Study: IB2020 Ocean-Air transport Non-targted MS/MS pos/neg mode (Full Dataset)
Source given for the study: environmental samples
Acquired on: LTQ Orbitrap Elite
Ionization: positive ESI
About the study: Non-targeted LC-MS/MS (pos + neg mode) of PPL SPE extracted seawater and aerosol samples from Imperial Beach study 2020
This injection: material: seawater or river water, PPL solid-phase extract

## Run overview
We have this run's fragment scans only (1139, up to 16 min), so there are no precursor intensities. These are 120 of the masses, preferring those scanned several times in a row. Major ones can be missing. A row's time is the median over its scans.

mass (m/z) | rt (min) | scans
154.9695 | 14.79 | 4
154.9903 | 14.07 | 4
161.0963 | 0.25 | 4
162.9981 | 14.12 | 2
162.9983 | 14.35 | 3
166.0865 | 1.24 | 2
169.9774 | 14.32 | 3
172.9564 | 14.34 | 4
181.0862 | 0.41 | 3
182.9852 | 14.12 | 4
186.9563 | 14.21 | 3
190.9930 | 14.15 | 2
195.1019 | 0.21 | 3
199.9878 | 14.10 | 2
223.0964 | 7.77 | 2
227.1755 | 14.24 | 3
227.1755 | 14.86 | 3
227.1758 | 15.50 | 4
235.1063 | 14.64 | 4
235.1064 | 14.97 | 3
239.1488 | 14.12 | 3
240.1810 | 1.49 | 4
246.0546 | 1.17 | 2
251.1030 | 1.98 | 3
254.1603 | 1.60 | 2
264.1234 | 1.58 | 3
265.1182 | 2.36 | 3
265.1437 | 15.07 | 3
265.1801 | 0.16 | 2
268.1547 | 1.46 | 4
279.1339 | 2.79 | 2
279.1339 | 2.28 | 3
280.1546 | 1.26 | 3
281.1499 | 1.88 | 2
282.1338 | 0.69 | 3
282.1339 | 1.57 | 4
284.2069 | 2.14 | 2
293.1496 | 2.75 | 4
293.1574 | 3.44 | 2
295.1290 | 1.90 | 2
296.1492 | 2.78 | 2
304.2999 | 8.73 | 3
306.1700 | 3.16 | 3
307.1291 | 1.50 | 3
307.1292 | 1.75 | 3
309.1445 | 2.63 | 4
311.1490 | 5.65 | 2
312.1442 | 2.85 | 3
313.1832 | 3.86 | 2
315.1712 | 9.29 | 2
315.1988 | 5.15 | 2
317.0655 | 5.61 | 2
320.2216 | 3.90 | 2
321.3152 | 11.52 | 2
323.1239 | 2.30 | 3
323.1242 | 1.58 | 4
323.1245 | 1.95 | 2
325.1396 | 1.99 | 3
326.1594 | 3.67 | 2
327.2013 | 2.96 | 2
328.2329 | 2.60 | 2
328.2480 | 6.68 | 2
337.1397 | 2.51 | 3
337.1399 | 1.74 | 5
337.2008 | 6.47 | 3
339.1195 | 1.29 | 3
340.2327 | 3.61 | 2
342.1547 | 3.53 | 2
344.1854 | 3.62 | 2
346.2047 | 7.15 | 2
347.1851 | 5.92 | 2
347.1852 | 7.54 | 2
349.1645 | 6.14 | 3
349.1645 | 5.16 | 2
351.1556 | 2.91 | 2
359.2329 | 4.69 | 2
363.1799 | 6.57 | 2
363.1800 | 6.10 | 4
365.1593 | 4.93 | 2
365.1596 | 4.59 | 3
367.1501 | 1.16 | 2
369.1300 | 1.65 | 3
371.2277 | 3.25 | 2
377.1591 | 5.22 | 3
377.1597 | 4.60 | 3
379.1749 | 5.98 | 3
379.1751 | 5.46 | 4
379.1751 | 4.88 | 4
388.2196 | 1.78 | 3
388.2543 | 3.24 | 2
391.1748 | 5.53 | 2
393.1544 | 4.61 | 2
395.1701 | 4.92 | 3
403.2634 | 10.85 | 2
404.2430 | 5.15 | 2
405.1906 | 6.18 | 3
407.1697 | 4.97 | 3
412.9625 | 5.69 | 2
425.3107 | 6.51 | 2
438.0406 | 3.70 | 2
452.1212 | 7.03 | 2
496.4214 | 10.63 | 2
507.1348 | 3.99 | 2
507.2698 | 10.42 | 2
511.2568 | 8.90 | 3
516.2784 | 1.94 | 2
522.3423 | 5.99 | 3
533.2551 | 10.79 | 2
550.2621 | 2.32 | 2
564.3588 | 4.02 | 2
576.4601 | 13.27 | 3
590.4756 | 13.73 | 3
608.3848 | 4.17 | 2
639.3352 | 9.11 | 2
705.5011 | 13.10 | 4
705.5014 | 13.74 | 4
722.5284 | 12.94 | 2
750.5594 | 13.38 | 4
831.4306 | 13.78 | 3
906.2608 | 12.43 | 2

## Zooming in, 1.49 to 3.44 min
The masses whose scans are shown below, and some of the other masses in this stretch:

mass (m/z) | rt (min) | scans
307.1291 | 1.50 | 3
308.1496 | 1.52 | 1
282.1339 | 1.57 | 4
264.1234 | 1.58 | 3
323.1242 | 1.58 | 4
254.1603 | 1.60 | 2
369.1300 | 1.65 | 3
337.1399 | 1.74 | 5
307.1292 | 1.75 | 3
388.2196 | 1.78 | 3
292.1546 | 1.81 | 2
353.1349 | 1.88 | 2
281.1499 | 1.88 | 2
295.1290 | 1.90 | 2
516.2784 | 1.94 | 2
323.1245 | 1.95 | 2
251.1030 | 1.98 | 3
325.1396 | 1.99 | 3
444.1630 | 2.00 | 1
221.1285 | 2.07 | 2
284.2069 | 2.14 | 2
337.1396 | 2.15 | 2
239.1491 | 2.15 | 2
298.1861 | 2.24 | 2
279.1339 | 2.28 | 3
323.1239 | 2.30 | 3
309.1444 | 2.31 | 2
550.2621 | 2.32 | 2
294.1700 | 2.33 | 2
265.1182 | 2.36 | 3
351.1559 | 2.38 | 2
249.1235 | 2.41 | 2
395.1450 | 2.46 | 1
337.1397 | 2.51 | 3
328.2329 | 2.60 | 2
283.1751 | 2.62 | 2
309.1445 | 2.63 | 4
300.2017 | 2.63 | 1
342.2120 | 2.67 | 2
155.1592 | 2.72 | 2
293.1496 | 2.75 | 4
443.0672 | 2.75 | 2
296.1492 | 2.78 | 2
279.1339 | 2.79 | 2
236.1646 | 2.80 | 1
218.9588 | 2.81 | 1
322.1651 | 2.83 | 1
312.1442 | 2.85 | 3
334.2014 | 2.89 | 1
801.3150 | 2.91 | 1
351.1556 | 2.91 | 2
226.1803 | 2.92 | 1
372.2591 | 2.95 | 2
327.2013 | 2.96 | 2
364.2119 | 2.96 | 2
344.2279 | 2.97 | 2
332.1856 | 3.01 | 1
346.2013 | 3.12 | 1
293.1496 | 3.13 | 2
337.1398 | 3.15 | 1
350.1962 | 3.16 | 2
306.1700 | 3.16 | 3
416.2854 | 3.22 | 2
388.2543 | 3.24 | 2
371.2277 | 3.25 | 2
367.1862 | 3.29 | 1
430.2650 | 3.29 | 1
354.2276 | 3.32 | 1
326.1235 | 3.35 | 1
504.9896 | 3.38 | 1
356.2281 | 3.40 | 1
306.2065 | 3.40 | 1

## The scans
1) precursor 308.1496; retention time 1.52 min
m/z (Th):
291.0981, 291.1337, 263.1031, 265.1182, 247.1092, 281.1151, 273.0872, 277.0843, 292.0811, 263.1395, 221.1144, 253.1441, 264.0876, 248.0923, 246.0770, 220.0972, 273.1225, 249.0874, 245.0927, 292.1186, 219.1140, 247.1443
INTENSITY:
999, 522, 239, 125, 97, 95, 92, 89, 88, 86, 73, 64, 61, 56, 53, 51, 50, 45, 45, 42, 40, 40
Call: Reads as metal adduct ion. (p = 0.72)

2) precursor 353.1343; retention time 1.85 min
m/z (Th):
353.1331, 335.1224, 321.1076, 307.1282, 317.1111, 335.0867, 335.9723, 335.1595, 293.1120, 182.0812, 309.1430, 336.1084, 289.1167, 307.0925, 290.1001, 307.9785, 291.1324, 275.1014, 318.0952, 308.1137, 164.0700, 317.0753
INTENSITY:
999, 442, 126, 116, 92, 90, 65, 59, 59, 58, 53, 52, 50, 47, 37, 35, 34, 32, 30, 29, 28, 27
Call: Formula only (level 4): C16H20N2O7, [M+H]+.
Peak formulas, by exact mass: m/z 164.0700 C9H10NO2+; m/z 182.0812 C9H12NO3+; m/z 275.1014 C14H15N2O4+ (C2H6O3 lost); m/z 289.1167 C15H17N2O4+ (CH2O2 + H2O lost); m/z 290.1001 C15H16NO5+ (CH5NO2 lost); m/z 291.1324 C15H19N2O4+ (CH2O3 lost); m/z 293.1120 C14H17N2O5+ (C2H4O2 lost); m/z 307.1282 C15H19N2O5+ (CH2O2 lost); m/z 309.1430 C15H21N2O5+ (CO2 lost); m/z 317.1111 C16H17N2O5+ (2 H2O lost); m/z 318.0952 C16H16NO6+ (H2O + NH3 lost); m/z 321.1076 C15H17N2O6+ (CH4O lost); m/z 335.1224 C16H19N2O6+ (H2O lost); m/z 353.1331 C16H21N2O7+ precursor

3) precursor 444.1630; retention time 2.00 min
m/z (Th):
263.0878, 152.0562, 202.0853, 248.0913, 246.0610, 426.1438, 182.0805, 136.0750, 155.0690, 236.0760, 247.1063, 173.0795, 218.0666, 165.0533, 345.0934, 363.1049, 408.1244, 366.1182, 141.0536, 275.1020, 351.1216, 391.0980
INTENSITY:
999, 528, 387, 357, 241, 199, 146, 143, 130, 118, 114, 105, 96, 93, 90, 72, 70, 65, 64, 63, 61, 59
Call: C19H22N7O6+; most likely C19H21N7O6 as [M+H]+. No structure assigned. (p = 0.80). Class: Carboxylic acids and derivatives.
Peak formulas, by exact mass: m/z 136.0750 C8H10NO+; m/z 141.0536 C7H9O3+; m/z 152.0562 C5H6N5O+; m/z 155.0690 C8H11O3+; m/z 165.0533 C9H9O3+; m/z 173.0795 C8H13O4+; m/z 182.0805 C9H12NO3+; m/z 202.0853 C12H12NO2+; m/z 218.0666 C9H8N5O2+; m/z 236.0760 C9H10N5O3+; m/z 246.0610 C10H8N5O3+; m/z 247.1063 C13H15N2O3+; m/z 263.0878 C10H11N6O3+; m/z 345.0934 C14H13N6O5+ (C5H9NO lost); m/z 366.1182 C18H16N5O4+ (CH6N2O2 lost)

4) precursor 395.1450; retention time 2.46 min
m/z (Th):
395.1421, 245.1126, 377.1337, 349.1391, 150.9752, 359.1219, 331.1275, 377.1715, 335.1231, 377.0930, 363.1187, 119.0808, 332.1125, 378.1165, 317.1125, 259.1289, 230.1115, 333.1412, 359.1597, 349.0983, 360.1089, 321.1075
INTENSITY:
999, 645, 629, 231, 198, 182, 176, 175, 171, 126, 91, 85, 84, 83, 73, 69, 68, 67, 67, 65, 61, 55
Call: Best ion formula, uncertain: C18H23N2O8+. (p = 0.84).
Peak formulas, by exact mass: m/z 119.0808 C4H11N2O2+; m/z 245.1126 C10H17N2O5+; m/z 317.1125 C16H17N2O5+ (C2H6O3 lost); m/z 321.1075 C15H17N2O6+ (C3H6O2 lost); m/z 331.1275 C17H19N2O5+ (CH2O2 + H2O lost); m/z 332.1125 C17H18NO6+ (CH5NO2 lost); m/z 335.1231 C16H19N2O6+ (C2H4O2 lost); m/z 349.1391 C17H21N2O6+ (CH2O2 lost); m/z 359.1219 C18H19N2O6+ (2 H2O lost); m/z 363.1187 C17H19N2O7+ (CH4O lost); m/z 377.1337 C18H21N2O7+ (H2O lost); m/z 378.1165 C18H20NO8+ (NH3 lost); m/z 395.1421 C18H23N2O8+ precursor

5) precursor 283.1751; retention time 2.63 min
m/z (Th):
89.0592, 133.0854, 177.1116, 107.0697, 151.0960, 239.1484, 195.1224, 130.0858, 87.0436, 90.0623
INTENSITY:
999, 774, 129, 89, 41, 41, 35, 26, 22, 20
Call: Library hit: Hexaethylene glycol; C12H26O7; [M+H]+; OCCOCCOCCOCCOCCOCCO. Class: Organic oxygen compounds > Organooxygen compounds.
Peak formulas, by exact mass: m/z 87.0436 C4H7O2+; m/z 89.0592 C4H9O2+; m/z 133.0854 C6H13O3+; m/z 151.0960 C6H15O4+; m/z 177.1116 C8H17O4+; m/z 195.1224 C8H19O5+ (C4H8O2 lost); m/z 239.1484 C10H23O6+ (C2H4O lost)

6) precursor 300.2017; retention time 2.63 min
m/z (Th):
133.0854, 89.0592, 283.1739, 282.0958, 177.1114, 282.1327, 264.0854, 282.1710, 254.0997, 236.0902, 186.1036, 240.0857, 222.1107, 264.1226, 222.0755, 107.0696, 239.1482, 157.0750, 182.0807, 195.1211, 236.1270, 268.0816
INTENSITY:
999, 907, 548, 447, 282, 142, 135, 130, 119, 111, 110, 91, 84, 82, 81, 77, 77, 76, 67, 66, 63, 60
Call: Comes out with scan 5, and the two masses fit one molecule, C12H26O7, as [M+H]+ there and [M+NH4]+ here. The ion is then C12H30NO7+.
Peak formulas, by exact mass: m/z 89.0592 C4H9O2+; m/z 107.0696 C4H11O3+; m/z 133.0854 C6H13O3+; m/z 195.1211 C8H19O5+; m/z 239.1482 C10H23O6+ (C2H7NO lost); m/z 283.1739 C12H27O7+ (NH3 lost)

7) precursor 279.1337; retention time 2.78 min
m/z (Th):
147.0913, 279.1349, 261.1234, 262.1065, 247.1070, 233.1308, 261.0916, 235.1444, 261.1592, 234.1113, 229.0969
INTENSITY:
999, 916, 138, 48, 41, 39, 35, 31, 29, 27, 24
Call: Neutral losses: C5H8O4 to 147.0913. Candidate ion formulas, none certain: C14H19N2O4+, score 0.93. If right, neutral C14H18N2O4, [M+H]+. If C14H19N2O4+: fragment formulas: 262.1065 C14H16NO4+, 247.1070 C13H15N2O3+, 147.0913 C9H11N2+. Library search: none.

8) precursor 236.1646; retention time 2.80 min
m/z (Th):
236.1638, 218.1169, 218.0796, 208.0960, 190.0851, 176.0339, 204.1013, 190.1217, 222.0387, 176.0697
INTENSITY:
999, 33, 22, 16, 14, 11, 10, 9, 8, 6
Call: Best ion formula, uncertain: C14H22NO2+. A better scan would help confirm this.

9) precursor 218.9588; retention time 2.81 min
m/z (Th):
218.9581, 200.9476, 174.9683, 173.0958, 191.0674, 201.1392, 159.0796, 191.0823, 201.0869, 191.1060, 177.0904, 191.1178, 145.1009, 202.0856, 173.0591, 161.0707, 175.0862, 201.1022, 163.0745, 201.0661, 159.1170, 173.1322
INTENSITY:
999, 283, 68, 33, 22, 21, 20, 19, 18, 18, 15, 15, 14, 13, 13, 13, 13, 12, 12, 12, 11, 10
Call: Neutral losses: H2O to 200.9476, CO2 to 174.9683. No confident formula. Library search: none.

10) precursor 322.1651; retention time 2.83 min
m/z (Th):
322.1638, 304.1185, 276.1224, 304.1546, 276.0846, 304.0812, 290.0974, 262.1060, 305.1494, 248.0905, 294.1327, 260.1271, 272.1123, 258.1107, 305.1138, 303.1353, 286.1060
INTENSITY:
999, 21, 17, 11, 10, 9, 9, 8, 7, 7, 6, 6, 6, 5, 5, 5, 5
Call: Best ion formula, uncertain: C17H24NO5+. This ion alone may not settle the call.

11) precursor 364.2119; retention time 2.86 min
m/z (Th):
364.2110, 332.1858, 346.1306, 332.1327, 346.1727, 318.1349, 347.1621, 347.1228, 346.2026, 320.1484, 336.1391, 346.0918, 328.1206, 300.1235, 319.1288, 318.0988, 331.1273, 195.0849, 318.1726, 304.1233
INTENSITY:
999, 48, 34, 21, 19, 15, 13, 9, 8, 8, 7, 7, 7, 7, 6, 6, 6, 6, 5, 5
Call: Best ion formula, uncertain: C20H30NO5+.

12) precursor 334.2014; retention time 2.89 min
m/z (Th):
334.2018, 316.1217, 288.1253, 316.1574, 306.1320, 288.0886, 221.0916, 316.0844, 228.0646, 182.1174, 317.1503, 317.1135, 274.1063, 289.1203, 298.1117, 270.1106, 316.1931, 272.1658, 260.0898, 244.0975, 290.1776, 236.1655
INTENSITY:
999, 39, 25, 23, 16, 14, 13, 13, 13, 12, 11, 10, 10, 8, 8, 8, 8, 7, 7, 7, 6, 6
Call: Best ion formula, uncertain: C19H28NO4+.

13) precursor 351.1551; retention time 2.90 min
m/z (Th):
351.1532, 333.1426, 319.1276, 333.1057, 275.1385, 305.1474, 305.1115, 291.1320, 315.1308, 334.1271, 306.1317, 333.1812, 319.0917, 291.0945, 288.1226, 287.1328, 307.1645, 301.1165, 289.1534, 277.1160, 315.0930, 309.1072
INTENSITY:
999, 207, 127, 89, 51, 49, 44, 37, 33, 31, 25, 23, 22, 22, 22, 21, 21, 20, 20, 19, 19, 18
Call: Best ion formula, uncertain: C17H23N2O6+. (p = 0.75).
Peak formulas, by exact mass: m/z 275.1385 C15H19N2O3+ (C2H4O3 lost); m/z 288.1226 C16H18NO4+ (CH5NO2 lost); m/z 289.1534 C16H21N2O3+ (CH2O3 lost); m/z 291.1320 C15H19N2O4+ (C2H4O2 lost); m/z 301.1165 C16H17N2O4+; m/z 305.1115 C15H17N2O5+ (C2H6O lost); m/z 305.1474 C16H21N2O4+ (CH2O2 lost); m/z 306.1317 C16H20NO5+ (CH3NO lost); m/z 307.1645 C16H23N2O4+ (CO2 lost); m/z 309.1072 C14H17N2O6+ (C3H6 lost); m/z 319.1276 C16H19N2O5+ (CH4O lost); m/z 333.1426 C17H21N2O5+ (H2O lost); m/z 334.1271 C17H20NO6+ (NH3 lost); m/z 351.1532 C17H23N2O6+ precursor

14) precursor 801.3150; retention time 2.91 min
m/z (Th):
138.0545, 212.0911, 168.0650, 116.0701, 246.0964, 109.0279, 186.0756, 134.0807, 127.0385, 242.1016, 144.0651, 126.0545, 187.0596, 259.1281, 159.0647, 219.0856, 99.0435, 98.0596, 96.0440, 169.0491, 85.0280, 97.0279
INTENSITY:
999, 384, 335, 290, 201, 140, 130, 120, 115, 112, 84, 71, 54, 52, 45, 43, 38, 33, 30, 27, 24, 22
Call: Best ion formula, uncertain: C32H53N2O21+. (p = 0.65).
Peak formulas, by exact mass: m/z 109.0279 C6H5O2+; m/z 116.0701 C5H10NO2+; m/z 126.0545 C6H8NO2+; m/z 127.0385 C6H7O3+; m/z 134.0807 C5H12NO3+; m/z 138.0545 C7H8NO2+; m/z 144.0651 C6H10NO3+; m/z 159.0647 C7H11O4+; m/z 168.0650 C8H10NO3+; m/z 186.0756 C8H12NO4+; m/z 187.0596 C8H11O5+; m/z 212.0911 C10H14NO4+; m/z 219.0856 C9H15O6+; m/z 242.1016 C11H16NO5+; m/z 246.0964 C10H16NO6+; m/z 259.1281 C11H19N2O5+

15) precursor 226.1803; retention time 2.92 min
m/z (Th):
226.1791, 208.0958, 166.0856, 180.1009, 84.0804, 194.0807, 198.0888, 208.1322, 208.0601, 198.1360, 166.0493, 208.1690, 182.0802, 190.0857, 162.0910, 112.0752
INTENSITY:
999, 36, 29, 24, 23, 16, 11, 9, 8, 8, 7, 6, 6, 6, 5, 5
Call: Best ion formula, uncertain: C13H24NO2+. This spectrum alone may not be enough to confirm it.

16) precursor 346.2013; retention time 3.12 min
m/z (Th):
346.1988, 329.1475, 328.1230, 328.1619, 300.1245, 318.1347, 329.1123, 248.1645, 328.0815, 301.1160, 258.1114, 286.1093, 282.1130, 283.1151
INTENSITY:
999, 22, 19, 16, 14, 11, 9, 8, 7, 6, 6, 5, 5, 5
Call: Best ion formula, uncertain: C20H28NO4+. This ion alone may not settle the call.

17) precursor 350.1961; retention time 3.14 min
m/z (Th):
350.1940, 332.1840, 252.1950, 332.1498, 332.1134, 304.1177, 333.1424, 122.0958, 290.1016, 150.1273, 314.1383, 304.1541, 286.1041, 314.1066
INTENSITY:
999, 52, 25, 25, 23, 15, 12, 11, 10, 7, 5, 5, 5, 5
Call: Neutral losses: H2O to 332.1840, C2H6O to 304.1541. Fragments with one fitting formula: 150.1273 C10H16N+, 122.0958 C8H12N+. No confident formula. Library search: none.

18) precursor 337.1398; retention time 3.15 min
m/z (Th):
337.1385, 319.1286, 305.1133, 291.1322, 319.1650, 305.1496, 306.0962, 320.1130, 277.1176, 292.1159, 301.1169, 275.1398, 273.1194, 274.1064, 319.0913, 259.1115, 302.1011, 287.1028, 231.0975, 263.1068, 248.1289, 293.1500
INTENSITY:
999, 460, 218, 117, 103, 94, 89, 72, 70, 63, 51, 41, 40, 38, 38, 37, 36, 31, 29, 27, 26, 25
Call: Best ion formula, uncertain: C16H21N2O6+. (p = 0.81).
Peak formulas, by exact mass: m/z 231.0975 C9H15N2O5+; m/z 274.1064 C15H16NO4+ (CH5NO2 lost); m/z 277.1176 C14H17N2O4+ (C2H4O2 lost); m/z 291.1322 C15H19N2O4+ (CH2O2 lost); m/z 292.1159 C15H18NO5+ (CH3NO lost); m/z 301.1169 C16H17N2O4+ (2 H2O lost); m/z 302.1011 C16H16NO5+ (H2O + NH3 lost); m/z 306.0962 C15H16NO6+ (CH5N lost); m/z 319.1286 C16H19N2O5+ (H2O lost); m/z 337.1385 C16H21N2O6+ precursor

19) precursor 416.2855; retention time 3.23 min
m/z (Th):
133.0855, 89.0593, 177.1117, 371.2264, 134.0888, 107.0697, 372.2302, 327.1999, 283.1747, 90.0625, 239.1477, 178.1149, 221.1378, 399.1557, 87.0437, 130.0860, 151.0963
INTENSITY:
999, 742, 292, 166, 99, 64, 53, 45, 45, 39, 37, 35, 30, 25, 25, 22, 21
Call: C18H42NO9+; most likely C18H38O9 as [M+NH4]+. No structure assigned. (p = 0.84). Class: Organooxygen compounds.
Chance of each structure for C18H38O9 [M+NH4]+: 3,6,9,12,15,18,21,24-octaoxahexacosan-1-ol, CCOCCOCCOCCOCCOCCOCCOCCOCCO (0.41); something else (0.59)
Peak formulas, by exact mass: m/z 89.0593 C4H9O2+; m/z 107.0697 C4H11O3+; m/z 133.0855 C6H13O3+; m/z 177.1117 C8H17O4+; m/z 283.1747 C12H27O7+; m/z 327.1999 C14H31O8+ (C4H11NO lost); m/z 371.2264 C16H35O9+ (C2H7N lost)

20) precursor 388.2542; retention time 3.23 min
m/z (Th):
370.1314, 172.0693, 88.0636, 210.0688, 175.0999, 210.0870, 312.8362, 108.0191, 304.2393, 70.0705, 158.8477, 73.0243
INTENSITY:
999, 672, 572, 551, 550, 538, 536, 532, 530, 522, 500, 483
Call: Best ion formula, uncertain: C16H38NO9+. A better scan would help confirm this.

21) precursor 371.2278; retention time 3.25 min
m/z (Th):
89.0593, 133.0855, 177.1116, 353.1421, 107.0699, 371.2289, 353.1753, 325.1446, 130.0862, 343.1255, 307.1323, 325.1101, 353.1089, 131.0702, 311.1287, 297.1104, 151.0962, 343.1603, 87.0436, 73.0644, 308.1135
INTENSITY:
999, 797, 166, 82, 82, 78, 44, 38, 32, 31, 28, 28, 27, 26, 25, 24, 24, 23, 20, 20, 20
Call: [M+H]+ of C16H34O9; best candidate, uncertain: Octaethylene glycol, OCCOCCOCCOCCOCCOCCOCCOCCO. (p = 0.56). Class: Organooxygen compounds.
Chance of each structure for C16H34O9 [M+H]+: Octaethylene glycol, OCCOCCOCCOCCOCCOCCOCCOCCO (0.56); something else (0.44)
Peak formulas, by exact mass: m/z 89.0593 C4H9O2+; m/z 107.0699 C4H11O3+; m/z 133.0855 C6H13O3+; m/z 177.1116 C8H17O4+; m/z 371.2289 C16H35O9+ precursor

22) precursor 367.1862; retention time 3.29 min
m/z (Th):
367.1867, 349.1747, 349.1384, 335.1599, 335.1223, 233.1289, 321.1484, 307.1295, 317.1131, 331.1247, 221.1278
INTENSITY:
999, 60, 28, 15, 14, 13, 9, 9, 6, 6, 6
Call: C18H27N2O6+; most likely C18H26N2O6 as [M+H]+. No structure assigned. A better scan would help confirm this. (p = 0.72).
Peak formulas, by exact mass: m/z 221.1278 C12H17N2O2+; m/z 335.1599 C17H23N2O5+ (CH4O lost); m/z 349.1747 C18H25N2O5+ (H2O lost); m/z 367.1867 C18H27N2O6+ precursor

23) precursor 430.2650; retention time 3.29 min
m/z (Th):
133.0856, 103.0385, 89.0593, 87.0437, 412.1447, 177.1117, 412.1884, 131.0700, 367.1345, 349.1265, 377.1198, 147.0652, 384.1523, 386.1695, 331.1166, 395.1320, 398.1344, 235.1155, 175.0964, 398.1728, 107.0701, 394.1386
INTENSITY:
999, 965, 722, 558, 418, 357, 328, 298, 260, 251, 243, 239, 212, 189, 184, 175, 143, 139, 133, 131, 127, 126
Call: [M+NH4]+ of C18H36O10; best candidate, uncertain: CCOC(=O)COCCOCCOCCOCCOCCOCCOCCO. (p = 0.64). Class: Carboxylic acids and derivatives. A better scan would help confirm this.
Chance of each structure for C18H36O10 [M+NH4]+: CCOC(=O)COCCOCCOCCOCCOCCOCCOCCO (0.64); COC(=O)CCOCCOCCOCCOCCOCCOCCOCCO (0.05); something else (0.31)
Peak formulas, by exact mass: m/z 87.0437 C4H7O2+; m/z 89.0593 C4H9O2+; m/z 103.0385 C4H7O3+; m/z 107.0701 C4H11O3+; m/z 131.0700 C6H11O3+; m/z 133.0856 C6H13O3+; m/z 147.0652 C6H11O4+; m/z 175.0964 C8H15O4+; m/z 177.1117 C8H17O4+

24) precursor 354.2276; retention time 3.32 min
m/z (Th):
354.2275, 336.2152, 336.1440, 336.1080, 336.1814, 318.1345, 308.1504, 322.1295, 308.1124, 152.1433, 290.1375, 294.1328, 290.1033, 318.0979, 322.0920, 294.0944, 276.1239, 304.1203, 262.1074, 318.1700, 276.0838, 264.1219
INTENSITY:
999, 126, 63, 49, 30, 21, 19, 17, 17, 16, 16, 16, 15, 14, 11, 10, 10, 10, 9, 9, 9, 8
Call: Best ion formula, uncertain: C19H32NO5+. This ion alone may not settle the call.

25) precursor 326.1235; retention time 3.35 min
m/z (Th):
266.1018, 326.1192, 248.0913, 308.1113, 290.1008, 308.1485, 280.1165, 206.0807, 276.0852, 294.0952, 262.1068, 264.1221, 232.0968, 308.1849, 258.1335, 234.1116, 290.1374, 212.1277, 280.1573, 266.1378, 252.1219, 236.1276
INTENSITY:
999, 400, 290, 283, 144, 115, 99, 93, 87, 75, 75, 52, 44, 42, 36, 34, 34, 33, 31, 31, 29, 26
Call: Tentatively O=C(O)CCCC(NC(Cc1ccc(O)cc1)C(=O)O)C(=O)O or a related isomer (C15H19NO7, [M+H]+). (p = 0.55).
Chance of each structure for C15H19NO7 [M+H]+: O=C(O)CCCC(NC(Cc1ccc(O)cc1)C(=O)O)C(=O)O (0.27); CC(=O)OC(C)C(NC(Cc1ccc(O)cc1)C(=O)O)C(=O)O (0.18); something else (0.55)
Peak formulas, by exact mass: m/z 206.0807 C11H12NO3+; m/z 232.0968 C13H14NO3+ (C2H6O4 lost); m/z 248.0913 C13H14NO4+ (C2H6O3 lost); m/z 262.1068 C14H16NO4+ (CH2O2 + H2O lost); m/z 264.1221 C14H18NO4+ (CH2O3 lost); m/z 266.1018 C13H16NO5+ (C2H4O2 lost); m/z 276.0852 C14H14NO5+; m/z 280.1165 C14H18NO5+ (CH2O2 lost); m/z 290.1008 C15H16NO5+ (2 H2O lost); m/z 294.0952 C14H16NO6+ (CH4O lost); m/z 308.1113 C15H18NO6+ (H2O lost); m/z 326.1192 C15H20NO7+ precursor

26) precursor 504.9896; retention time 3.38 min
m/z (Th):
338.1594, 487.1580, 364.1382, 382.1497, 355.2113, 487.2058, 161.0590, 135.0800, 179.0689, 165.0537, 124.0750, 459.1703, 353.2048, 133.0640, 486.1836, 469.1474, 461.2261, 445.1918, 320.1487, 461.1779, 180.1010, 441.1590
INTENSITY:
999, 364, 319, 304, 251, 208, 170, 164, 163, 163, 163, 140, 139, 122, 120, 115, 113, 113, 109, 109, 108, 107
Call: Fragments with one fitting formula: 135.0800 C9H11O+, 124.0750 C7H10NO+. No confident formula. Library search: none.

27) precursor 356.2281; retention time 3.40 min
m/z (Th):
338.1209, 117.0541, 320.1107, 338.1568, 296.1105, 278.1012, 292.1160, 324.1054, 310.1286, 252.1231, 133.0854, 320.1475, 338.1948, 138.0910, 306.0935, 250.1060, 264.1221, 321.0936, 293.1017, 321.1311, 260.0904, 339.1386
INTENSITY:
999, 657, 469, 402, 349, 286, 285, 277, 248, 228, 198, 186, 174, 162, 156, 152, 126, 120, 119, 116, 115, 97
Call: Fragments with one fitting formula: 138.0910 C8H12NO+, 133.0854 C6H13O3+, 117.0541 C5H9O3+. No confident formula. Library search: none.

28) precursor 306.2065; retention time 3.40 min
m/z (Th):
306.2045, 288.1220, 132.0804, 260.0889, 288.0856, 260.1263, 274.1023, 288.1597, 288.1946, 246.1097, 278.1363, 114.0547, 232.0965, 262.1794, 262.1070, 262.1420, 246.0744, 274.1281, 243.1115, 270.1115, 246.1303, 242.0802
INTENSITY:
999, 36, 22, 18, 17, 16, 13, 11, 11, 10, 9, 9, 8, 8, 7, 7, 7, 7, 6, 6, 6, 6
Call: Neutral losses: H2O to 288.1946. Fragments with one fitting formula: 132.0804 C9H10N+, 114.0547 C5H8NO2+. No confident formula. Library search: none.

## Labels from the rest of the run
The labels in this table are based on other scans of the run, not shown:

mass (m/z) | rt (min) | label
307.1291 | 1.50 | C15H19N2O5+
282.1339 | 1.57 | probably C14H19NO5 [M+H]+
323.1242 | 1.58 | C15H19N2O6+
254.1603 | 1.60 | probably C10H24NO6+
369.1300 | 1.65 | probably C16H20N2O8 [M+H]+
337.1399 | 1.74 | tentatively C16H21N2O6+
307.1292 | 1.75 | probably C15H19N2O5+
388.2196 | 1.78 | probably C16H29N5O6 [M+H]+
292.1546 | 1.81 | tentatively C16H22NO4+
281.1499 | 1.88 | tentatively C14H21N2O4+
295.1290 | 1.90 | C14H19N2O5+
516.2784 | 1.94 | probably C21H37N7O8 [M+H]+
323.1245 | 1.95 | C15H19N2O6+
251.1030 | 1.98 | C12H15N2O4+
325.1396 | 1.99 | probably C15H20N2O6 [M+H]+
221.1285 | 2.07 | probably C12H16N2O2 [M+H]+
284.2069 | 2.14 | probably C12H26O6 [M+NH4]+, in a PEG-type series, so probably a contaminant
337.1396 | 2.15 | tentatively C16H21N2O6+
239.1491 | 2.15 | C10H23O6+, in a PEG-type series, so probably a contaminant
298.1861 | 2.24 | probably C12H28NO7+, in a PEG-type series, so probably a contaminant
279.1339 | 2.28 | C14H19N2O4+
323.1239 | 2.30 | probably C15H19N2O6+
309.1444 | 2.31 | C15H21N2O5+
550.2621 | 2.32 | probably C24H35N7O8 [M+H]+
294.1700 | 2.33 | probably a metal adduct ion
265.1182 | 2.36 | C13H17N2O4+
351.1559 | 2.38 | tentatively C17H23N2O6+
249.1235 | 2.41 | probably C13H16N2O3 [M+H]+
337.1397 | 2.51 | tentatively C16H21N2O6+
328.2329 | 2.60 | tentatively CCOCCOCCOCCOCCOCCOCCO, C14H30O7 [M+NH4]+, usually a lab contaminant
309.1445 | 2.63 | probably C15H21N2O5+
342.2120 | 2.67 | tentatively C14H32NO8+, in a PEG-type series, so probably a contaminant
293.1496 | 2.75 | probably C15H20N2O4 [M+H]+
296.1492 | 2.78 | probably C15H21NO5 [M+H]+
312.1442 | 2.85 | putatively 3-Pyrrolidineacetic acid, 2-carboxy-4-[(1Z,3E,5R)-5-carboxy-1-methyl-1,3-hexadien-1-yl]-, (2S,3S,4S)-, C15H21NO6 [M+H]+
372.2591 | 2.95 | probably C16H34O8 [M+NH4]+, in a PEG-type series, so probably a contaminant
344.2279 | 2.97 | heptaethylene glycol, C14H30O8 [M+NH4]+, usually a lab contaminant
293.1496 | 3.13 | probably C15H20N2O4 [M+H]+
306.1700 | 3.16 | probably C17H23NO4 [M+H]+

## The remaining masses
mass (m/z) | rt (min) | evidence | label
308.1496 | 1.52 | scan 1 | probably a metal adduct ion
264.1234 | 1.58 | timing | probably [M+H-H2O]+ of the molecule that gives 282.1339 (C14H19NO5)
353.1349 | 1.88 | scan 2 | probably C16H20N2O7 [M+H]+
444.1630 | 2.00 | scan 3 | probably C19H21N7O6 [M+H]+
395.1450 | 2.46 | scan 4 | tentatively C18H23N2O8+
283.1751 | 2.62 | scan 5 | putatively Hexaethylene glycol, C12H26O7 [M+H]+, usually a lab contaminant
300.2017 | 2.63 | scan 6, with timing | probably [M+NH4]+ of the molecule that gives 283.1751 (putatively Hexaethylene glycol), usually a lab contaminant
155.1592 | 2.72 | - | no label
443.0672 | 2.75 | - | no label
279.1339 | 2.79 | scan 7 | no label
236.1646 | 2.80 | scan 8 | tentatively C14H22NO2+
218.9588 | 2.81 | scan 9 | no label
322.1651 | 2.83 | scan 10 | tentatively C17H24NO5+
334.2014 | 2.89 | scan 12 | tentatively C19H28NO4+
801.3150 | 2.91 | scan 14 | tentatively C32H53N2O21+
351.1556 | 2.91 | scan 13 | tentatively C17H23N2O6+
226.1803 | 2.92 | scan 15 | tentatively C13H24NO2+
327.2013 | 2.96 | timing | probably [M+H]+ of the molecule that gives 344.2279 (heptaethylene glycol), usually a lab contaminant
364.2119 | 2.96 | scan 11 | tentatively C20H30NO5+
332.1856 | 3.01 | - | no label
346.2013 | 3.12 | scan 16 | tentatively C20H28NO4+
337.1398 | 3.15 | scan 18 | tentatively C16H21N2O6+
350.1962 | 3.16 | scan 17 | no label
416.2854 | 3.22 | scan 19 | probably C18H38O9 [M+NH4]+, in a PEG-type series, so probably a contaminant
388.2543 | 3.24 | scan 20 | tentatively C16H38NO9+
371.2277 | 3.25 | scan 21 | tentatively Octaethylene glycol, C16H34O9 [M+H]+, usually a lab contaminant
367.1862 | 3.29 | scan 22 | probably C18H26N2O6 [M+H]+
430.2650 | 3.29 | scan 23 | tentatively CCOC(=O)COCCOCCOCCOCCOCCOCCOCCO, C18H36O10 [M+NH4]+, usually a lab contaminant
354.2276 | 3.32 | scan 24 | tentatively C19H32NO5+
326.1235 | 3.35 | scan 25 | tentatively O=C(O)CCCC(NC(Cc1ccc(O)cc1)C(=O)O)C(=O)O or an isomer, C15H19NO7 [M+H]+
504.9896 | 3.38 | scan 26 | no label
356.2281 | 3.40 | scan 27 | no label
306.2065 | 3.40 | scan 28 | no label

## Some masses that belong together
- At 1.57 min, 2 masses probably come from one molecule, C14H19NO5: 282.1339 [M+H]+ and 264.1234 [M+H-H2O]+.
- At 2.62 min, 2 masses probably come from one molecule, putatively Hexaethylene glycol (C12H26O7), usually a lab contaminant: 283.1751 [M+H]+ and 300.2017 [M+NH4]+.
- At 2.97 min, 2 masses probably come from one molecule, heptaethylene glycol (C14H30O8), usually a lab contaminant: 344.2279 [M+NH4]+ and 327.2013 [M+H]+.